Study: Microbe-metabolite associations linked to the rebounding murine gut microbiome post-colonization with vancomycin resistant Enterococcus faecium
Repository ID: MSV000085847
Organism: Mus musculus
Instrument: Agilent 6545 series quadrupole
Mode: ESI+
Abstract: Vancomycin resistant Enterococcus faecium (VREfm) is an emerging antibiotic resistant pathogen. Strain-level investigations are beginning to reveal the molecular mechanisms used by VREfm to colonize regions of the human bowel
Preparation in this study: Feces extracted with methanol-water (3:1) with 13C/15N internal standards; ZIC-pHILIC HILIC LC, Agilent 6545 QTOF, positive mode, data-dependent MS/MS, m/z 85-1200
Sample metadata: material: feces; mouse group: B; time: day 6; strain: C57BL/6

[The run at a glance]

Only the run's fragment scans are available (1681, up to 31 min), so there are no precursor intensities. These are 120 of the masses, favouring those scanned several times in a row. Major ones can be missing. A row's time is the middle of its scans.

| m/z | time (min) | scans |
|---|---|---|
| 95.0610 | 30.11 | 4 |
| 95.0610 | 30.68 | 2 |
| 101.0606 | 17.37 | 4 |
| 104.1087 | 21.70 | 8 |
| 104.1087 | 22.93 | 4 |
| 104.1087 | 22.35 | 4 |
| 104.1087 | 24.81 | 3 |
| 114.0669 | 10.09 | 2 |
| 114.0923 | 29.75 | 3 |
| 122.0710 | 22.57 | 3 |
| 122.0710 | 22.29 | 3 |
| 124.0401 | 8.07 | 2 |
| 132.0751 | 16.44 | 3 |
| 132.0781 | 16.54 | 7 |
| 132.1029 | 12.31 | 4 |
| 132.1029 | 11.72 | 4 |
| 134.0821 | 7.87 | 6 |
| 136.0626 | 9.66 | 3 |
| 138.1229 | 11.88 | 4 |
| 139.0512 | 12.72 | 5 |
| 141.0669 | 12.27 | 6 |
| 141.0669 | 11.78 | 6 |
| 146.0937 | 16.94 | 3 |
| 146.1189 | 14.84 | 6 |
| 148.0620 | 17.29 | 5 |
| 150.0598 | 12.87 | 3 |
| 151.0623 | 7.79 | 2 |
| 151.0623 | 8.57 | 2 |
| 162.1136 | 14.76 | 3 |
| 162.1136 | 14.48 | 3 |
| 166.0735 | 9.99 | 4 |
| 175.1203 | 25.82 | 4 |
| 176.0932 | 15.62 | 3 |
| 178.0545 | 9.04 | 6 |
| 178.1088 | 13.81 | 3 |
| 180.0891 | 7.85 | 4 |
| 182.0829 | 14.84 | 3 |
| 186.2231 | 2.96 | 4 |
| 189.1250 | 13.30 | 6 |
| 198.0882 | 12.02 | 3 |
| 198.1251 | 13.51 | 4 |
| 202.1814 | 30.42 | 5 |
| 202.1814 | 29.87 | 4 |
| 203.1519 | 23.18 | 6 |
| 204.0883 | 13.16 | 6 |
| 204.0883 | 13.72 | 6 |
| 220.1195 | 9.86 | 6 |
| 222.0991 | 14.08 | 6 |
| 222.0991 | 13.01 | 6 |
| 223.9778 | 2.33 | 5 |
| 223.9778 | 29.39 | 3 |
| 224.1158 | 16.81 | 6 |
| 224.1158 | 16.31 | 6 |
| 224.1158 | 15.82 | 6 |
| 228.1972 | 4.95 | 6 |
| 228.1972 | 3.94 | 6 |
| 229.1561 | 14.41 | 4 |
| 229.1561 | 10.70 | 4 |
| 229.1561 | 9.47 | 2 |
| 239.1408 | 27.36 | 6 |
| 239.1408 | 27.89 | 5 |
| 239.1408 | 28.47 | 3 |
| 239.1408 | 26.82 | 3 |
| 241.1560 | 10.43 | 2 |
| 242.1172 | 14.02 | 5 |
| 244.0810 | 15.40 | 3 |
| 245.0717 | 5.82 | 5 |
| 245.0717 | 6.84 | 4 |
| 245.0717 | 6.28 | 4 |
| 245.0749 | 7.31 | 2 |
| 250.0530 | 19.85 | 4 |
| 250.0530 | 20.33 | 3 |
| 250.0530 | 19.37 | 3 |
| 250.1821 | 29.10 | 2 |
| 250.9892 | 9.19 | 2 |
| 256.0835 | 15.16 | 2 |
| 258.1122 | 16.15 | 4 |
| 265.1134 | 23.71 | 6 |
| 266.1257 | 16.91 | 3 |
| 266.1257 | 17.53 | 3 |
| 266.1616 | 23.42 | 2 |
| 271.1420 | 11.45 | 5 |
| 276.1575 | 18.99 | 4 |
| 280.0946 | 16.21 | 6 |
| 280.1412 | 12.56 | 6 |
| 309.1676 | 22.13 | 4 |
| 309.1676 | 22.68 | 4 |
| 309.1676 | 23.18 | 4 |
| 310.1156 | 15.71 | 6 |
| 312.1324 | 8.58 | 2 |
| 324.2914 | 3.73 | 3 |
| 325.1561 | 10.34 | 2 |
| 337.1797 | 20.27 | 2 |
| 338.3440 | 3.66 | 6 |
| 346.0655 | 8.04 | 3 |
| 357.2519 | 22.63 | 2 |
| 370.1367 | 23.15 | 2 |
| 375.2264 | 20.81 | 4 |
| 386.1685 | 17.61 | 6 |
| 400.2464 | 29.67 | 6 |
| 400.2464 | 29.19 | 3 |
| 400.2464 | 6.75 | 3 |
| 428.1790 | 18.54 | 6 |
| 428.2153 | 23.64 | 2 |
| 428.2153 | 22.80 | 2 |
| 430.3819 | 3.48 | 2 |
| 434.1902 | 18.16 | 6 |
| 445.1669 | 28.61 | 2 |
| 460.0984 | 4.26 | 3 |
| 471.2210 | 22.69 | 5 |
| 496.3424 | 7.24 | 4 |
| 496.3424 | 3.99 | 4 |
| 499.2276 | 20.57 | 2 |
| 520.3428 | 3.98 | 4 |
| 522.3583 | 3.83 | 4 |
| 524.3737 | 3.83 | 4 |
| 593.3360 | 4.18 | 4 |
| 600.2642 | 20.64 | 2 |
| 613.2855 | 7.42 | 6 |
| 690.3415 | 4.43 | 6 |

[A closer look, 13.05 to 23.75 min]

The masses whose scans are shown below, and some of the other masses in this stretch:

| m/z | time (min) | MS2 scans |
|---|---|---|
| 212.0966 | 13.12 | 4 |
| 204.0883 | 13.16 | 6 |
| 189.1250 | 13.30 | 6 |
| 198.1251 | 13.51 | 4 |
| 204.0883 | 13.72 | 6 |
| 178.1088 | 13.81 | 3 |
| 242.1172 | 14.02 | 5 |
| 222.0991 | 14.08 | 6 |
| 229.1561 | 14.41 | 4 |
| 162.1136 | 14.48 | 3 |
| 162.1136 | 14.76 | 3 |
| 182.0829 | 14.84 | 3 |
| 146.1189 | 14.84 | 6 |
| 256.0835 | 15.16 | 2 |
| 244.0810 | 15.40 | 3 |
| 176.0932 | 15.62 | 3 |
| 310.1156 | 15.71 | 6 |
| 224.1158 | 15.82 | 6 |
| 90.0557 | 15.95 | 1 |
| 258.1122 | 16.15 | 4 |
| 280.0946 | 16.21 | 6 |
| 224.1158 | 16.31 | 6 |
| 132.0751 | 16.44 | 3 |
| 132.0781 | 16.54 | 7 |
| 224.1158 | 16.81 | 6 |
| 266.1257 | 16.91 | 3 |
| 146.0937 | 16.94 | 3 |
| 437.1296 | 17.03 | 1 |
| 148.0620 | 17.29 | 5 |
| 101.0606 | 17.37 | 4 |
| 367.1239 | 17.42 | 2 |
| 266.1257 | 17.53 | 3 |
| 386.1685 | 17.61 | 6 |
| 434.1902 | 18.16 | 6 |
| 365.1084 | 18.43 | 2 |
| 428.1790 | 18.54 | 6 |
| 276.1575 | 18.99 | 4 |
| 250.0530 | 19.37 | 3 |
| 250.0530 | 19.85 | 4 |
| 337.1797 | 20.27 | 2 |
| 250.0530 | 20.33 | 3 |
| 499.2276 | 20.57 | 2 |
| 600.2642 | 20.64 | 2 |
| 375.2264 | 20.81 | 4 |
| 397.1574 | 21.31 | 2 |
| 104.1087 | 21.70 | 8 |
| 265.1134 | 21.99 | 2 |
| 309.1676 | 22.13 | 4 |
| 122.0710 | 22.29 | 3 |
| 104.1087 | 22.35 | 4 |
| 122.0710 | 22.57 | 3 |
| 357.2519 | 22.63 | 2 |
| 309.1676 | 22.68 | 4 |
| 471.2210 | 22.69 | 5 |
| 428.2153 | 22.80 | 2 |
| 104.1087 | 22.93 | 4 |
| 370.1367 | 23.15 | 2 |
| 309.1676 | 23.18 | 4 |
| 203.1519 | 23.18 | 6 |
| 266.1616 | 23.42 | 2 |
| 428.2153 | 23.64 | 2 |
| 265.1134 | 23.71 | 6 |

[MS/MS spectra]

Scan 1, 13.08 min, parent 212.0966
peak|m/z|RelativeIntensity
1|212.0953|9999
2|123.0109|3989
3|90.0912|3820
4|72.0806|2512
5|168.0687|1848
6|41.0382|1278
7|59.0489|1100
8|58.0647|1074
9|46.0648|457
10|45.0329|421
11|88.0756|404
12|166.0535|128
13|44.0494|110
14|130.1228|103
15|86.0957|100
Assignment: Ion formula C7H18NO4S+; adduct and structure open. Estimated probability 1.00. Likely class: Organic sulfonic acids and derivatives.
Peak formulas, by exact mass:
- 212.0953: precursor
- 168.0687: C5H14NO3S+ (C2H4O lost)
- 123.0109: C3H7O3S+ (C4H11NO lost)
- 90.0912: C4H12NO+
- 88.0756: C4H10NO+
- 72.0806: C4H10N+
- 59.0489: C3H7O+
- 58.0647: C3H8N+
- 46.0648: C2H8N+
- 45.0329: C2H5O+
- 41.0382: C3H5+

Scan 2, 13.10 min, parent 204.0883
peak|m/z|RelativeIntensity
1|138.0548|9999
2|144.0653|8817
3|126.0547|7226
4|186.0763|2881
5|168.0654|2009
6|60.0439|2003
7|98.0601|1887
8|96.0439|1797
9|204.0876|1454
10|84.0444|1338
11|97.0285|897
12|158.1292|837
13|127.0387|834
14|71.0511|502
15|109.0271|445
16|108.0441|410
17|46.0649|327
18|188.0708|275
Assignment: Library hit: N-acetylglucosamine; C8H15NO6; [M+H-H2O]+; CC(=O)NC1C(O)OC(CO)C(O)C1O. The isomer N-Acetyl-D-Mannosamine (CC(=O)NC(C=O)C(O)C(O)C(O)CO) fits about as well. (Organic oxygen compounds / Organooxygen compounds).
Peak formulas, by exact mass:
- 204.0876: precursor
- 186.0763: C8H12NO4+ (H2O lost)
- 168.0654: C8H10NO3+ (2 H2O lost)
- 144.0653: C6H10NO3+ (C2H4O2 lost)
- 138.0548: C7H8NO2+
- 127.0387: C6H7O3+ (C2H7NO2 lost)
- 126.0547: C6H8NO2+ (C2H6O3 lost)
- 108.0441: C6H6NO+
- 98.0601: C5H8NO+
- 97.0285: C5H5O2+
- 96.0439: C5H6NO+
- 84.0444: C4H6NO+
- 60.0439: C2H6NO+

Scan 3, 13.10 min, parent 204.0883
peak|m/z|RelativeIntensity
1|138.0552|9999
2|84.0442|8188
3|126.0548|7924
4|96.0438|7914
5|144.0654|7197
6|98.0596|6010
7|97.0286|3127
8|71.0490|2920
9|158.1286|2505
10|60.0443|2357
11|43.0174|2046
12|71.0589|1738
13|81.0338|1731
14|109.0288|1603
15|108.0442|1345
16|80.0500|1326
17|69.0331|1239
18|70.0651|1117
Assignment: Putatively N-acetylglucosamine (C8H15NO6, [M+H-H2O]+): C1(O)C(CO)OC(O)C(NC(C)=O)C1O Could also be N-Acetyl-D-Mannosamine (CC(=O)NC(C=O)C(O)C(O)C(O)CO). (Organic oxygen compounds / Organooxygen compounds).
Peak formulas, by exact mass:
- 144.0654: C6H10NO3+ (C2H4O2 lost)
- 138.0552: C7H8NO2+
- 126.0548: C6H8NO2+ (C2H6O3 lost)
- 109.0288: C6H5O2+
- 108.0442: C6H6NO+
- 98.0596: C5H8NO+
- 97.0286: C5H5O2+
- 96.0438: C5H6NO+
- 84.0442: C4H6NO+
- 81.0338: C5H5O+
- 80.0500: C5H6N+
- 71.0490: C4H7O+
- 70.0651: C4H8N+
- 69.0331: C4H5O+
- 60.0443: C2H6NO+
- 43.0174: C2H3O+

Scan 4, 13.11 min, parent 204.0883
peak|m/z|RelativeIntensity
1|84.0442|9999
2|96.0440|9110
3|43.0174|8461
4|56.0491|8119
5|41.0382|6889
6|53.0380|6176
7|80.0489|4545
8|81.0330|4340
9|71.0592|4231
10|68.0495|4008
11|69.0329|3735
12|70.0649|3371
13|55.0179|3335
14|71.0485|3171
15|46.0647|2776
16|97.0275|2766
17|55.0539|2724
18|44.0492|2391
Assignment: Ion formula C8H14NO5+; adduct and structure open. Estimated probability 1.00.
Peak formulas, by exact mass:
- 97.0275: C5H5O2+
- 96.0440: C5H6NO+
- 84.0442: C4H6NO+
- 81.0330: C5H5O+
- 80.0489: C5H6N+
- 71.0485: C4H7O+
- 70.0649: C4H8N+
- 69.0329: C4H5O+
- 68.0495: C4H6N+
- 56.0491: C3H6N+
- 55.0539: C4H7+
- 55.0179: C3H3O+
- 53.0380: C4H5+
- 46.0647: C2H8N+
- 44.0492: C2H6N+
- 43.0174: C2H3O+
- 41.0382: C3H5+

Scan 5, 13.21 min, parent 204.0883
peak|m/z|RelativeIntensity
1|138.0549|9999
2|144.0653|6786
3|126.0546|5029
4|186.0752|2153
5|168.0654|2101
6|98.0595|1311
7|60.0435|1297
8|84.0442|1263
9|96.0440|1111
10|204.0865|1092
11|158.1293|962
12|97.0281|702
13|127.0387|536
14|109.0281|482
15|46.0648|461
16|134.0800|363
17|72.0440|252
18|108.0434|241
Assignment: [M+H-H2O]+ of N-acetylglucosamine (C8H15NO6); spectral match. CC(=O)NC1C(O)OC(CO)C(O)C1O The spectrum does not separate it from N-Acetyl-D-Mannosamine (CC(=O)NC(C=O)C(O)C(O)C(O)CO). Class: Organic oxygen compounds / Organooxygen compounds.
Peak formulas, by exact mass:
- 204.0865: precursor
- 186.0752: C8H12NO4+ (H2O lost)
- 168.0654: C8H10NO3+ (2 H2O lost)
- 144.0653: C6H10NO3+ (C2H4O2 lost)
- 138.0549: C7H8NO2+
- 127.0387: C6H7O3+ (C2H7NO2 lost)
- 126.0546: C6H8NO2+ (C2H6O3 lost)
- 109.0281: C6H5O2+
- 108.0434: C6H6NO+
- 98.0595: C5H8NO+
- 97.0281: C5H5O2+
- 96.0440: C5H6NO+
- 84.0442: C4H6NO+
- 60.0435: C2H6NO+

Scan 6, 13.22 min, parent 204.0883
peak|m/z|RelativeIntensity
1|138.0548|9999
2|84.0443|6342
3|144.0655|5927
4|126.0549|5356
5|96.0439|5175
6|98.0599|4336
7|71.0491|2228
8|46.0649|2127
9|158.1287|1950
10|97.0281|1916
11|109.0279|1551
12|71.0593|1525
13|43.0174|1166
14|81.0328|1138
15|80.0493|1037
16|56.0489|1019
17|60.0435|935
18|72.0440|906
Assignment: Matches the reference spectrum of N-acetylglucosamine. Formula C8H15NO6, ion [M+H-H2O]+, structure CC(=O)NC1C(O)OC(CO)C(O)C1O. The isomer N-Acetyl-D-Mannosamine (CC(=O)NC(C=O)C(O)C(O)C(O)CO) fits about as well. Class: Organic oxygen compounds > Organooxygen compounds.
Peak formulas, by exact mass:
- 144.0655: C6H10NO3+ (C2H4O2 lost)
- 138.0548: C7H8NO2+
- 126.0549: C6H8NO2+ (C2H6O3 lost)
- 109.0279: C6H5O2+
- 98.0599: C5H8NO+
- 97.0281: C5H5O2+
- 96.0439: C5H6NO+
- 84.0443: C4H6NO+
- 81.0328: C5H5O+
- 80.0493: C5H6N+
- 72.0440: C3H6NO+
- 71.0491: C4H7O+
- 60.0435: C2H6NO+
- 56.0489: C3H6N+
- 43.0174: C2H3O+

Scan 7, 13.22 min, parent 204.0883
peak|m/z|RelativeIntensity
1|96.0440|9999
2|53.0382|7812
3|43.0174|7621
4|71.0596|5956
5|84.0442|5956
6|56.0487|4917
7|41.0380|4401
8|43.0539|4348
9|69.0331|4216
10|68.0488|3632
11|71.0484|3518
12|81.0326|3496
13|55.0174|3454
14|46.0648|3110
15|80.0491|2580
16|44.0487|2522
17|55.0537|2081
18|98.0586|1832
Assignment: Ion formula C8H14NO5+; adduct and structure open. Estimated probability 1.00.
Peak formulas, by exact mass:
- 96.0440: C5H6NO+
- 84.0442: C4H6NO+
- 81.0326: C5H5O+
- 80.0491: C5H6N+
- 71.0484: C4H7O+
- 69.0331: C4H5O+
- 68.0488: C4H6N+
- 56.0487: C3H6N+
- 55.0537: C4H7+
- 55.0174: C3H3O+
- 53.0382: C4H5+
- 46.0648: C2H8N+
- 44.0487: C2H6N+
- 43.0539: C3H7+
- 43.0174: C2H3O+
- 41.0380: C3H5+

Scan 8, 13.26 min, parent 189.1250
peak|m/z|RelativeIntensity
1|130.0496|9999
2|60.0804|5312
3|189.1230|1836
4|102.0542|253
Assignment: Ion formula C8H17N2O3+; adduct and structure open. Estimated probability 1.00.
Possible structures for C8H16N2O3 [M+H]+ (probability):
- DIBOA tetrahexose, C[N+](C)(C)C(CCC(N)=O)C(=O)[O-]: 0.23
- (3-carboxy-2-formamidopropyl)-trimethylazanium, C[N+](C)(C)CC(CC(=O)[O-])NC=O: 0.04
- none of these: 0.73
Peak formulas, by exact mass:
- 189.1230: precursor
- 130.0496: C5H8NO3+ (C3H9N lost)
- 60.0804: C3H10N+

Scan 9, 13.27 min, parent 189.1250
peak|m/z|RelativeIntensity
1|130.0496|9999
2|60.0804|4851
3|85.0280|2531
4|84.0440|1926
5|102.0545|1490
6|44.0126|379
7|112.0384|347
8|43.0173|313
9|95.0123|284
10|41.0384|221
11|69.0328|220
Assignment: Ion formula C8H17N2O3+; adduct and structure open. Estimated probability 1.00.
Peak formulas, by exact mass:
- 130.0496: C5H8NO3+ (C3H9N lost)
- 102.0545: C4H8NO2+ (C4H9NO lost)
- 85.0280: C4H5O2+
- 84.0440: C4H6NO+
- 60.0804: C3H10N+

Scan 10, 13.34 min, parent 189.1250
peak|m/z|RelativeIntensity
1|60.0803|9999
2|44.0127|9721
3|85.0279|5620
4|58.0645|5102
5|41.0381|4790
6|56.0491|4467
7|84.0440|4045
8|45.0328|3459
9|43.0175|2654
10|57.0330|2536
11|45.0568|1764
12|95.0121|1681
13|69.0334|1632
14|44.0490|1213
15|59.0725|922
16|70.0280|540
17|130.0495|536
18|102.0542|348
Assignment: Ion formula C8H17N2O3+; adduct and structure open. Estimated probability 1.00. Likely class: Carboxylic acids and derivatives.
Possible structures (probability):
- DIBOA tetrahexose, C[N+](C)(C)C(CCC(N)=O)C(=O)[O-] as [M]+: 0.09
- C[N+](C)(C)CC(CC(N)=O)C(=O)O as [M]+ (in silico): 0.05
- none of these: 0.86
Peak formulas, by exact mass:
- 130.0495: C5H8NO3+ (C3H9N lost)
- 95.0121: C5H3O2+
- 85.0279: C4H5O2+
- 84.0440: C4H6NO+
- 70.0280: C3H4NO+
- 69.0334: C4H5O+
- 60.0803: C3H10N+
- 58.0645: C3H8N+
- 57.0330: C3H5O+
- 56.0491: C3H6N+
- 45.0328: C2H5O+
- 44.0490: C2H6N+
- 44.0127: CH2NO+
- 43.0175: C2H3O+
- 41.0381: C3H5+

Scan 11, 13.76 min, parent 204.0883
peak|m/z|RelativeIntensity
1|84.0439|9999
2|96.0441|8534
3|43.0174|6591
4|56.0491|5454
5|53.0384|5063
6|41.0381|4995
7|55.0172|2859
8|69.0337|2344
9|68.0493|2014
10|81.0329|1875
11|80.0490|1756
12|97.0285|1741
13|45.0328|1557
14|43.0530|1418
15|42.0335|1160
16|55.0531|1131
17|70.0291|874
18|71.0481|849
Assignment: Ion formula C8H14NO5+; adduct and structure open. Estimated probability 1.00.
Possible structures (probability):
- N-Acetyl-D-Mannosamine, CC(=O)NC(C=O)C(O)C(O)C(O)CO as [M+H-H2O]+: 0.20
- N-acetylglucosamine, CC(=O)NC1C(O)OC(CO)C(O)C1O as [M+H-H2O]+: 0.15
- CC(=O)NC1C2OCC(O2)C(O)C1O as [M+H]+: 0.09
- CC1=NC2C(O1)OC(CO)C(O)C2O as [M+H]+: 0.06
- none of these: 0.50
Peak formulas, by exact mass:
- 97.0285: C5H5O2+
- 96.0441: C5H6NO+
- 84.0439: C4H6NO+
- 81.0329: C5H5O+
- 80.0490: C5H6N+
- 71.0481: C4H7O+
- 70.0291: C3H4NO+
- 69.0337: C4H5O+
- 68.0493: C4H6N+
- 56.0491: C3H6N+
- 55.0531: C4H7+
- 55.0172: C3H3O+
- 53.0384: C4H5+
- 45.0328: C2H5O+
- 43.0174: C2H3O+
- 42.0335: C2H4N+
- 41.0381: C3H5+

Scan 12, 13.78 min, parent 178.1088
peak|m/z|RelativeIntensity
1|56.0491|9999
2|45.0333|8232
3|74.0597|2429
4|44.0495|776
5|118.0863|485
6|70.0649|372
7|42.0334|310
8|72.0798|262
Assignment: Ion formula C7H16NO4+; adduct and structure open. Estimated probability 1.00. Likely class: Carboxylic acids and derivatives.
Peak formulas, by exact mass:
- 118.0863: C5H12NO2+ (C2H4O2 lost)
- 74.0597: C3H8NO+
- 56.0491: C3H6N+
- 45.0333: C2H5O+
- 44.0495: C2H6N+

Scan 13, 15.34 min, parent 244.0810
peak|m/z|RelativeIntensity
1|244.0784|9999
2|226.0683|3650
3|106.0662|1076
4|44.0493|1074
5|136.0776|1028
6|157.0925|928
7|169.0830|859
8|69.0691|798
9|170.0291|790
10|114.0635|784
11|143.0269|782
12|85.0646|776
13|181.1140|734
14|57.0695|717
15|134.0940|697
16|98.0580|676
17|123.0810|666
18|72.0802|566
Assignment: Ion formula probably C8H15NNaO6+. Estimated probability 0.78.
Peak formulas, by exact mass:
- 244.0784: precursor
- 226.0683: C8H13NNaO5+ (H2O lost)
- 169.0830: C7H14NaO3+ (CHNO3 lost)
- 123.0810: C8H11O+
- 98.0580: C3H9NNaO+
- 85.0646: C5H9O+
- 72.0802: C4H10N+
- 69.0691: C5H9+
- 57.0695: C4H9+
- 44.0493: C2H6N+

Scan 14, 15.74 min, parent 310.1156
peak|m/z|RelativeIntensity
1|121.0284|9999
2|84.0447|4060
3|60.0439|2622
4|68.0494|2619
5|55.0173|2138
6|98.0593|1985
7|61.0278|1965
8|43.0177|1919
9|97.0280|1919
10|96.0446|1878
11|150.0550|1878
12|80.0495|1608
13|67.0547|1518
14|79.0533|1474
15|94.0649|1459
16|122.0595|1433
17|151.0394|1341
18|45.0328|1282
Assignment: Likely N-acetylneuraminate, CC(=O)NC1C(O)CC(O)(C(=O)O)OC1C(O)C(O)CO or a close isomer (C11H19NO9, [M+H]+). Estimated probability 0.80. Likely class: Organooxygen compounds.
Possible structures for C11H19NO9 [M+H]+ (probability):
- N-acetylneuraminate, CC(=O)NC1C(O)CC(O)(C(=O)O)OC1C(O)C(O)CO: 0.19
- Aceneuramic acid, CC(=O)NC(C(O)CC(=O)C(=O)O)C(O)C(O)C(O)CO: 0.14
- CC(=O)NC1C(O)CC2(OC1C(O)C(O)CO)OC2(O)O: 0.11
- CC(=O)NC(C(O)C(O)CO)C1OC(O)(C(=O)O)CC1O: 0.05
- CC(=O)NC1C(O)CC(O)(OC=O)OC1C(O)C(O)CO: 0.05
- none of these: 0.46
Peak formulas, by exact mass:
- 151.0394: C8H7O3+
- 150.0550: C8H8NO2+
- 122.0595: C7H8NO+
- 121.0284: C7H5O2+
- 98.0593: C5H8NO+
- 97.0280: C5H5O2+
- 96.0446: C5H6NO+
- 94.0649: C6H8N+
- 84.0447: C4H6NO+
- 80.0495: C5H6N+
- 79.0533: C6H7+
- 68.0494: C4H6N+
- 67.0547: C5H7+
- 61.0278: C2H5O2+
- 60.0439: C2H6NO+
- 55.0173: C3H3O+
- 45.0328: C2H5O+
- 43.0177: C2H3O+

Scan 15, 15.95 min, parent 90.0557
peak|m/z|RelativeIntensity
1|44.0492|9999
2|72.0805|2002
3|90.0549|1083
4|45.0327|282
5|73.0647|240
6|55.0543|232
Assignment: Likely formula C3H7NO2 ([M+H]+, ion C3H8NO2+). Estimated probability 0.98. Likely class: Carboxylic acids and derivatives.
Possible structures for C3H7NO2 [M+H]+ (probability):
- Alanine, CC(N)C(=O)O: 0.25
- Sarcosine, CNCC(=O)O: 0.13
- none of these: 0.62
Peak formulas, by exact mass:
- 90.0549: precursor
- 44.0492: C2H6N+ (CH2O2 lost)

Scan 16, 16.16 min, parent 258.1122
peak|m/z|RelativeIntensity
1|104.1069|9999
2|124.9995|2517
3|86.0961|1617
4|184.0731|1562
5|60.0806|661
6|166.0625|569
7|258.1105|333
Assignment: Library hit: Glycero-3-phosphocholine; C8H20NO6P; [M+H]+; C[N+](C)(C)CCOP(=O)([O-])OCC(O)CO. Compound class: Lipids and lipid-like molecules / Glycerophospholipids.
Peak formulas, by exact mass:
- 258.1105: precursor
- 184.0731: C5H15NO4P+ (C3H6O2 lost)
- 166.0625: C5H13NO3P+ (C3H8O3 lost)
- 124.9995: C2H6O4P+
- 104.1069: C5H14NO+
- 86.0961: C5H12N+
- 60.0806: C3H10N+

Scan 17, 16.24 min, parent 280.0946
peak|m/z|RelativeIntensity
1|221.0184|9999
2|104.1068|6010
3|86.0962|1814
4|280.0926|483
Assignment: Comes out with scan 16, and the two masses fit one molecule, C8H20NO6P, as [M+H]+ there and [M+Na]+ here. Best structure, with high confidence: Glycero-3-phosphocholine, C[N+](C)(C)CCOP(=O)([O-])OCC(O)CO (C8H20NO6P, [M+Na]+). Estimated probability 0.98. Likely class: Glycerophospholipids.
Possible structures for C8H20NO6P [M+Na]+ (probability):
- Glycero-3-phosphocholine, C[N+](C)(C)CCOP(=O)([O-])OCC(O)CO: 0.98
- none of these: 0.02
Peak formulas, by exact mass:
- 280.0926: precursor
- 221.0184: C5H11NaO6P+ (C3H9N lost)
- 104.1068: C5H14NO+ choline
- 86.0962: C5H12N+

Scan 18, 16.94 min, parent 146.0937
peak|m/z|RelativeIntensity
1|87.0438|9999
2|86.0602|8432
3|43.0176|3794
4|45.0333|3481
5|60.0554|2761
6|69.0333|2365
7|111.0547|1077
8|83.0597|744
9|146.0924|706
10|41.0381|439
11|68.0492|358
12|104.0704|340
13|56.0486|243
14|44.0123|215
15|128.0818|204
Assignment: 4-guanidinobutanoic acid, C5H11N3O2, [M+H]+, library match (level 2). SMILES N=C(N)NCCCC(=O)O. Belongs to Carboxylic acids and derivatives.
Peak formulas, by exact mass:
- 146.0924: precursor
- 128.0818: C5H10N3O+ (H2O lost)
- 111.0547: C5H7N2O+ (H2O + NH3 lost)
- 104.0704: C4H10NO2+ (CH2N2 lost)
- 87.0438: C4H7O2+ (CH5N3 lost)
- 86.0602: C4H8NO+ (CH4N2O lost)
- 83.0597: C4H7N2+ (CH5NO2 lost)
- 69.0333: C4H5O+ (CH7N3O lost)
- 68.0492: C4H6N+ (CH6N2O2 lost)
- 56.0486: C3H6N+ (C2H6N2O2 lost)
- 45.0333: C2H5O+
- 44.0123: CH2NO+
- 43.0176: C2H3O+
- 41.0381: C3H5+

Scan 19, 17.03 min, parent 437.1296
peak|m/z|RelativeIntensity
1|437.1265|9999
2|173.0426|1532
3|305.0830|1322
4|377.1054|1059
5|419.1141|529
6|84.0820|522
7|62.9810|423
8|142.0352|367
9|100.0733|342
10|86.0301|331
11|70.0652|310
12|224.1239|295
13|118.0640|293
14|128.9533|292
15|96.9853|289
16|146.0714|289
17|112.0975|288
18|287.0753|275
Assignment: Precursor loses H2O to 419.1141, C2H4O2 to 377.1054, C5H8O4 to 305.0830. Low-mass fragments fit 70.0652 C4H8N+. Possible markers: 70.0652 (proline immonium).

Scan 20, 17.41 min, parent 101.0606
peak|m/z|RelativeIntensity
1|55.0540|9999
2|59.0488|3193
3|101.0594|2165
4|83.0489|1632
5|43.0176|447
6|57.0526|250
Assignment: Ion formula C5H9O2+; adduct and structure open. Estimated probability 1.00.
Peak formulas, by exact mass:
- 101.0594: precursor
- 83.0489: C5H7O+ (H2O lost)
- 59.0488: C3H7O+ (C2H2O lost)
- 55.0540: C4H7+ (CH2O2 lost)
- 43.0176: C2H3O+ (C3H6O lost)

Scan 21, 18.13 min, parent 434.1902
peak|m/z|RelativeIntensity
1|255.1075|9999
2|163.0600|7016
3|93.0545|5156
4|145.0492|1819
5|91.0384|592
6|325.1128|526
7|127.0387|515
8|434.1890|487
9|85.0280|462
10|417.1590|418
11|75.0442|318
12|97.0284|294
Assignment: Likely formula C15H28O13 ([M+NH4]+, ion C15H32NO13+). Estimated probability 0.94. Likely class: Glycerolipids.
Possible structures for C15H28O13 [M+NH4]+ (probability):
- OCC(O)COC1OC(COC2OC(CO)C(O)C(O)C2O)C(O)C(O)C1O: 0.09
- OCC1OC(OCC(O)COC2OC(CO)C(O)C(O)C2O)C(O)C(O)C1O: 0.05
- 2-(D-glucopyranosyloxy)-3-hydroxypropyl D-galactopyranoside, OCC(COC1OC(CO)C(O)C(O)C1O)OC1OC(CO)C(O)C(O)C1O: 0.04
- none of these: 0.82
Peak formulas, by exact mass:
- 434.1890: precursor
- 417.1590: C15H29O13+ (NH3 lost)
- 325.1128: C12H21O10+
- 255.1075: C9H19O8+
- 163.0600: C6H11O5+
- 145.0492: C6H9O4+
- 127.0387: C6H7O3+
- 93.0545: C3H9O3+
- 91.0384: C3H7O3+
- 85.0280: C4H5O2+

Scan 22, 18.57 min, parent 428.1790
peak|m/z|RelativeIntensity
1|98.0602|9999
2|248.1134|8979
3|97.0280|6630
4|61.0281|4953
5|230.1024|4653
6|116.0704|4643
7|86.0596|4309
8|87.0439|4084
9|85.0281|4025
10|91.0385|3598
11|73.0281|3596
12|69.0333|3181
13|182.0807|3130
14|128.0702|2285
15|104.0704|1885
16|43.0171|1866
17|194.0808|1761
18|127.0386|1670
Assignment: Likely formula C16H29NO12 ([M+H]+, ion C16H30NO12+). Estimated probability 0.96.
Peak formulas, by exact mass:
- 248.1134: C10H18NO6+
- 230.1024: C10H16NO5+
- 194.0808: C10H12NO3+
- 182.0807: C9H12NO3+
- 128.0702: C6H10NO2+
- 127.0386: C6H7O3+
- 116.0704: C5H10NO2+
- 104.0704: C4H10NO2+
- 98.0602: C5H8NO+
- 97.0280: C5H5O2+
- 91.0385: C3H7O3+
- 87.0439: C4H7O2+
- 86.0596: C4H8NO+
- 85.0281: C4H5O2+
- 73.0281: C3H5O2+
- 69.0333: C4H5O+
- 61.0281: C2H5O2+
- 43.0171: C2H3O+

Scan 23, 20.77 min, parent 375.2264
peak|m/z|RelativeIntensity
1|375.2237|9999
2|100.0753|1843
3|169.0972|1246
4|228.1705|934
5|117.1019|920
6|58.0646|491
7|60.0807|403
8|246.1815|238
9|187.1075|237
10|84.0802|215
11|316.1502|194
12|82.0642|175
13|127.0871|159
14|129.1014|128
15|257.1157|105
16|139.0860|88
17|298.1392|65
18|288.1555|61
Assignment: Ion formula C16H31N4O6+; adduct and structure open. Estimated probability 0.93. Likely class: Carboxylic acids and derivatives.
Peak formulas, by exact mass:
- 375.2237: precursor
- 316.1502: C13H22N3O6+ (C3H9N lost)
- 246.1815: C11H24N3O3+
- 228.1705: C11H22N3O2+
- 187.1075: C8H15N2O3+
- 169.0972: C8H13N2O2+
- 139.0860: C7H11N2O+
- 129.1014: C6H13N2O+
- 127.0871: C6H11N2O+
- 117.1019: C5H13N2O+
- 100.0753: C5H10NO+
- 84.0802: C5H10N+
- 82.0642: C5H8N+
- 60.0807: C3H10N+
- 58.0646: C3H8N+

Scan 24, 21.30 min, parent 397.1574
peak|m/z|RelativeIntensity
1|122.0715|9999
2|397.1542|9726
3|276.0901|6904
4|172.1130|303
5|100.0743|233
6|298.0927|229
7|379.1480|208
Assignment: C18H18FN8O2+ fits the precursor's mass; [M+H]+ of C18H17FN8O2. Structure not assigned.

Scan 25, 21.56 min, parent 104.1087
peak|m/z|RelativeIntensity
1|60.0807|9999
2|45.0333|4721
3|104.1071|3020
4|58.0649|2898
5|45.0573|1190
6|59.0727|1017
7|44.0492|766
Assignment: Ion formula C5H14NO+; adduct and structure open. Estimated probability 0.92. Likely class: Organonitrogen compounds.
Peak formulas, by exact mass:
- 104.1071: precursor
- 60.0807: C3H10N+ (C2H4O lost)
- 58.0649: C3H8N+ (C2H6O lost)
- 45.0333: C2H5O+ (C3H9N lost)
- 44.0492: C2H6N+ (C3H8O lost)

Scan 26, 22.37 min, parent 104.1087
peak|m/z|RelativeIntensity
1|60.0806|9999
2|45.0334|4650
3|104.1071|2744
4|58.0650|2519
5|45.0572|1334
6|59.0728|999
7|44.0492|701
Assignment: Ion formula C5H14NO+; adduct and structure open. Estimated probability 0.92. Likely class: Organonitrogen compounds.
Peak formulas, by exact mass:
- 104.1071: precursor
- 60.0806: C3H10N+ (C2H4O lost)
- 58.0650: C3H8N+ (C2H6O lost)
- 45.0334: C2H5O+ (C3H9N lost)
- 44.0492: C2H6N+ (C3H8O lost)

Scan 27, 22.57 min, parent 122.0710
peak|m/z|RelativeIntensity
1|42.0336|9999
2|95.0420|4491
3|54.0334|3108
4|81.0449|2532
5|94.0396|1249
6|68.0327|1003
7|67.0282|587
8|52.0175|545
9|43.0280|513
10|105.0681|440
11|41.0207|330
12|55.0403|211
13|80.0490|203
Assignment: Ion formula probably C6H8N3+. Estimated probability 0.82.
Peak formulas, by exact mass:
- 94.0396: C4H4N3+ (C2H4 lost)
- 81.0449: C4H5N2+ (C2H3N lost)
- 67.0282: C3H3N2+ (C3H5N lost)
- 54.0334: C3H4N+ (C3H4N2 lost)
- 52.0175: C3H2N+ (C3H6N2 lost)
- 42.0336: C2H4N+ (C4H4N2 lost)

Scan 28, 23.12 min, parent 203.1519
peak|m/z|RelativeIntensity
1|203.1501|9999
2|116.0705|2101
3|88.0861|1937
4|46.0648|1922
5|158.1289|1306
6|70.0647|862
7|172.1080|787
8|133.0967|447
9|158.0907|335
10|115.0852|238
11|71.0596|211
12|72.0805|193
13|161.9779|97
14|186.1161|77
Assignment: [M+H]+ of C8H18N4O2; best candidate, uncertain: Symmetric dimethylarginine, CN=C(NC)NCCCC(N)C(=O)O. Estimated probability 0.52. Likely class: Carboxylic acids and derivatives.
Possible structures for C8H18N4O2 [M+H]+ (probability):
- Symmetric dimethylarginine, CN=C(NC)NCCCC(N)C(=O)O: 0.52
- N,N-dimethylarginine, [H]N=C(NCCCC(N)C(=O)O)N(C)C: 0.12
- none of these: 0.36
Peak formulas, by exact mass:
- 203.1501: precursor
- 172.1080: C7H14N3O2+ (CH5N lost)
- 158.1289: C7H16N3O+ (CH3NO lost)
- 133.0967: C5H13N2O2+ (C3H6N2 lost)
- 116.0705: C5H10NO2+ (C3H9N3 lost)
- 88.0861: C3H10N3+
- 72.0805: C4H10N+
- 71.0596: C3H7N2+
- 70.0647: C4H8N+
- 46.0648: C2H8N+

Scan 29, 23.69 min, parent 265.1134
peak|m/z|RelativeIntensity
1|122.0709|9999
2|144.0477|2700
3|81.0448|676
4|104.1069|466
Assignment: Ion formula C12H17N4OS+; adduct and structure open. Estimated probability 1.00. Likely class: Diazines.
Peak formulas, by exact mass:
- 144.0477: C6H10NOS+
- 122.0709: C6H8N3+
- 81.0448: C4H5N2+

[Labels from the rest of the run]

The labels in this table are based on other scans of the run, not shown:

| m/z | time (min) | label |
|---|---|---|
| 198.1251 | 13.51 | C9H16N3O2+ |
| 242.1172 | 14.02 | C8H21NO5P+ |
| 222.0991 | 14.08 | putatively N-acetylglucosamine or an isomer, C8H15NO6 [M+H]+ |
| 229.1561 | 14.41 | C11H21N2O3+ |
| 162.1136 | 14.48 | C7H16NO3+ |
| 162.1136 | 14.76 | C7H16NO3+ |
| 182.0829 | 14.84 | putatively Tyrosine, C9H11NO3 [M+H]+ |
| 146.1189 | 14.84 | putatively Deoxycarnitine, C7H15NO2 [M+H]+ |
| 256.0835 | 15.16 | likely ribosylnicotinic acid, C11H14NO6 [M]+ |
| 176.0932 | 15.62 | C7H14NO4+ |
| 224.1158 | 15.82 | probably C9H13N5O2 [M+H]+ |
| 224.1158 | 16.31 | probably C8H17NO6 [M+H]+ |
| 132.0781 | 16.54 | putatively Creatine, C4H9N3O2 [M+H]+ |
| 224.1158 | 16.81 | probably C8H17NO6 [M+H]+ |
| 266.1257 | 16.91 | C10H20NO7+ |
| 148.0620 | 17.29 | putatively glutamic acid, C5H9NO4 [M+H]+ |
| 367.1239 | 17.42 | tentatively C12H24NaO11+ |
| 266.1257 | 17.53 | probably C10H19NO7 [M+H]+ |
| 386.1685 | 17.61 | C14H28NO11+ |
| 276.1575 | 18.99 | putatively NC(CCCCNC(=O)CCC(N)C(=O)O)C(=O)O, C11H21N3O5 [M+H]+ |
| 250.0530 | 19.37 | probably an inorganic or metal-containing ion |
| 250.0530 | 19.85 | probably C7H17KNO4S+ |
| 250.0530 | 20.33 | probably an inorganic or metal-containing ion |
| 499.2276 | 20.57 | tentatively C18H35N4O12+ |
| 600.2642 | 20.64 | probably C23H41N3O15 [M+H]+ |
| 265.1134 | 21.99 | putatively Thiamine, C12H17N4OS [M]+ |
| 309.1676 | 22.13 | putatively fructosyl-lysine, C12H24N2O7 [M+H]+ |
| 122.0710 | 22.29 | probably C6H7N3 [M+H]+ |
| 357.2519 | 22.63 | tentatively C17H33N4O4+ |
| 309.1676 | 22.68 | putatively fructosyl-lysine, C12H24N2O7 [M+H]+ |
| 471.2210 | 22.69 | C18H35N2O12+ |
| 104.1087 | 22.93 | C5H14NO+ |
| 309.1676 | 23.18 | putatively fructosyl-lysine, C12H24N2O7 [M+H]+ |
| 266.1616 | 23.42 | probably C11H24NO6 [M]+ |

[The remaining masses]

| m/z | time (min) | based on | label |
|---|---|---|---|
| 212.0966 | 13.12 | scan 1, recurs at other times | C7H18NO4S+ (perhaps background, or a peak's tail) |
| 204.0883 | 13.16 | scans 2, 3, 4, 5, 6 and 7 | putatively N-acetylglucosamine or an isomer, C8H15NO6 [M+H-H2O]+ |
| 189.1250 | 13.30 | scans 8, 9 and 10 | C8H17N2O3+ |
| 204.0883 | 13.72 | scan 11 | C8H14NO5+ |
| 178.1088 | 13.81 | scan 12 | C7H16NO4+ |
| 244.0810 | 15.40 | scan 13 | tentatively C8H15NNaO6+ |
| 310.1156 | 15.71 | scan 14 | likely N-acetylneuraminate or an isomer, C11H19NO9 [M+H]+ |
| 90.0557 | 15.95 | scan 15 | probably C3H7NO2 [M+H]+ |
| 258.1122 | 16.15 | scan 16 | putatively Glycero-3-phosphocholine, C8H20NO6P [M+H]+ |
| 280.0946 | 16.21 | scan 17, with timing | probably [M+Na]+ of the molecule that gives 258.1122 (putatively Glycero-3-phosphocholine) |
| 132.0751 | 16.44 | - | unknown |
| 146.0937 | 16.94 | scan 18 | putatively 4-guanidinobutanoic acid, C5H11N3O2 [M+H]+ |
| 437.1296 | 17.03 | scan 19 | unknown |
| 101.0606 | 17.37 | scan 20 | C5H9O2+ |
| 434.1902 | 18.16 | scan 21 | probably C15H28O13 [M+NH4]+ |
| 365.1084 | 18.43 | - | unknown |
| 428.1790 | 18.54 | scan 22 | probably C16H29NO12 [M+H]+ |
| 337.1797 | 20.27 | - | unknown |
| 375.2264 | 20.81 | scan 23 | C16H31N4O6+ |
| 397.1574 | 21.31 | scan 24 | probably C18H17FN8O2 [M+H]+ |
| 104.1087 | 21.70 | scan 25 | C5H14NO+ |
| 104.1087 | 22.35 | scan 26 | C5H14NO+ |
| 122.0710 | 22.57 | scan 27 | tentatively C6H8N3+ |
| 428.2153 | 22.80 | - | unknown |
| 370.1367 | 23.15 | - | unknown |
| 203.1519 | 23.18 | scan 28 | tentatively Symmetric dimethylarginine, C8H18N4O2 [M+H]+ |
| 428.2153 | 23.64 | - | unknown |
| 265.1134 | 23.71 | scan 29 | C12H17N4OS+ |

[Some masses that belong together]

- At 16.15 min, 2 masses probably come from one molecule, putatively Glycero-3-phosphocholine (C8H20NO6P): 258.1122 [M+H]+ and 280.0946 [M+Na]+.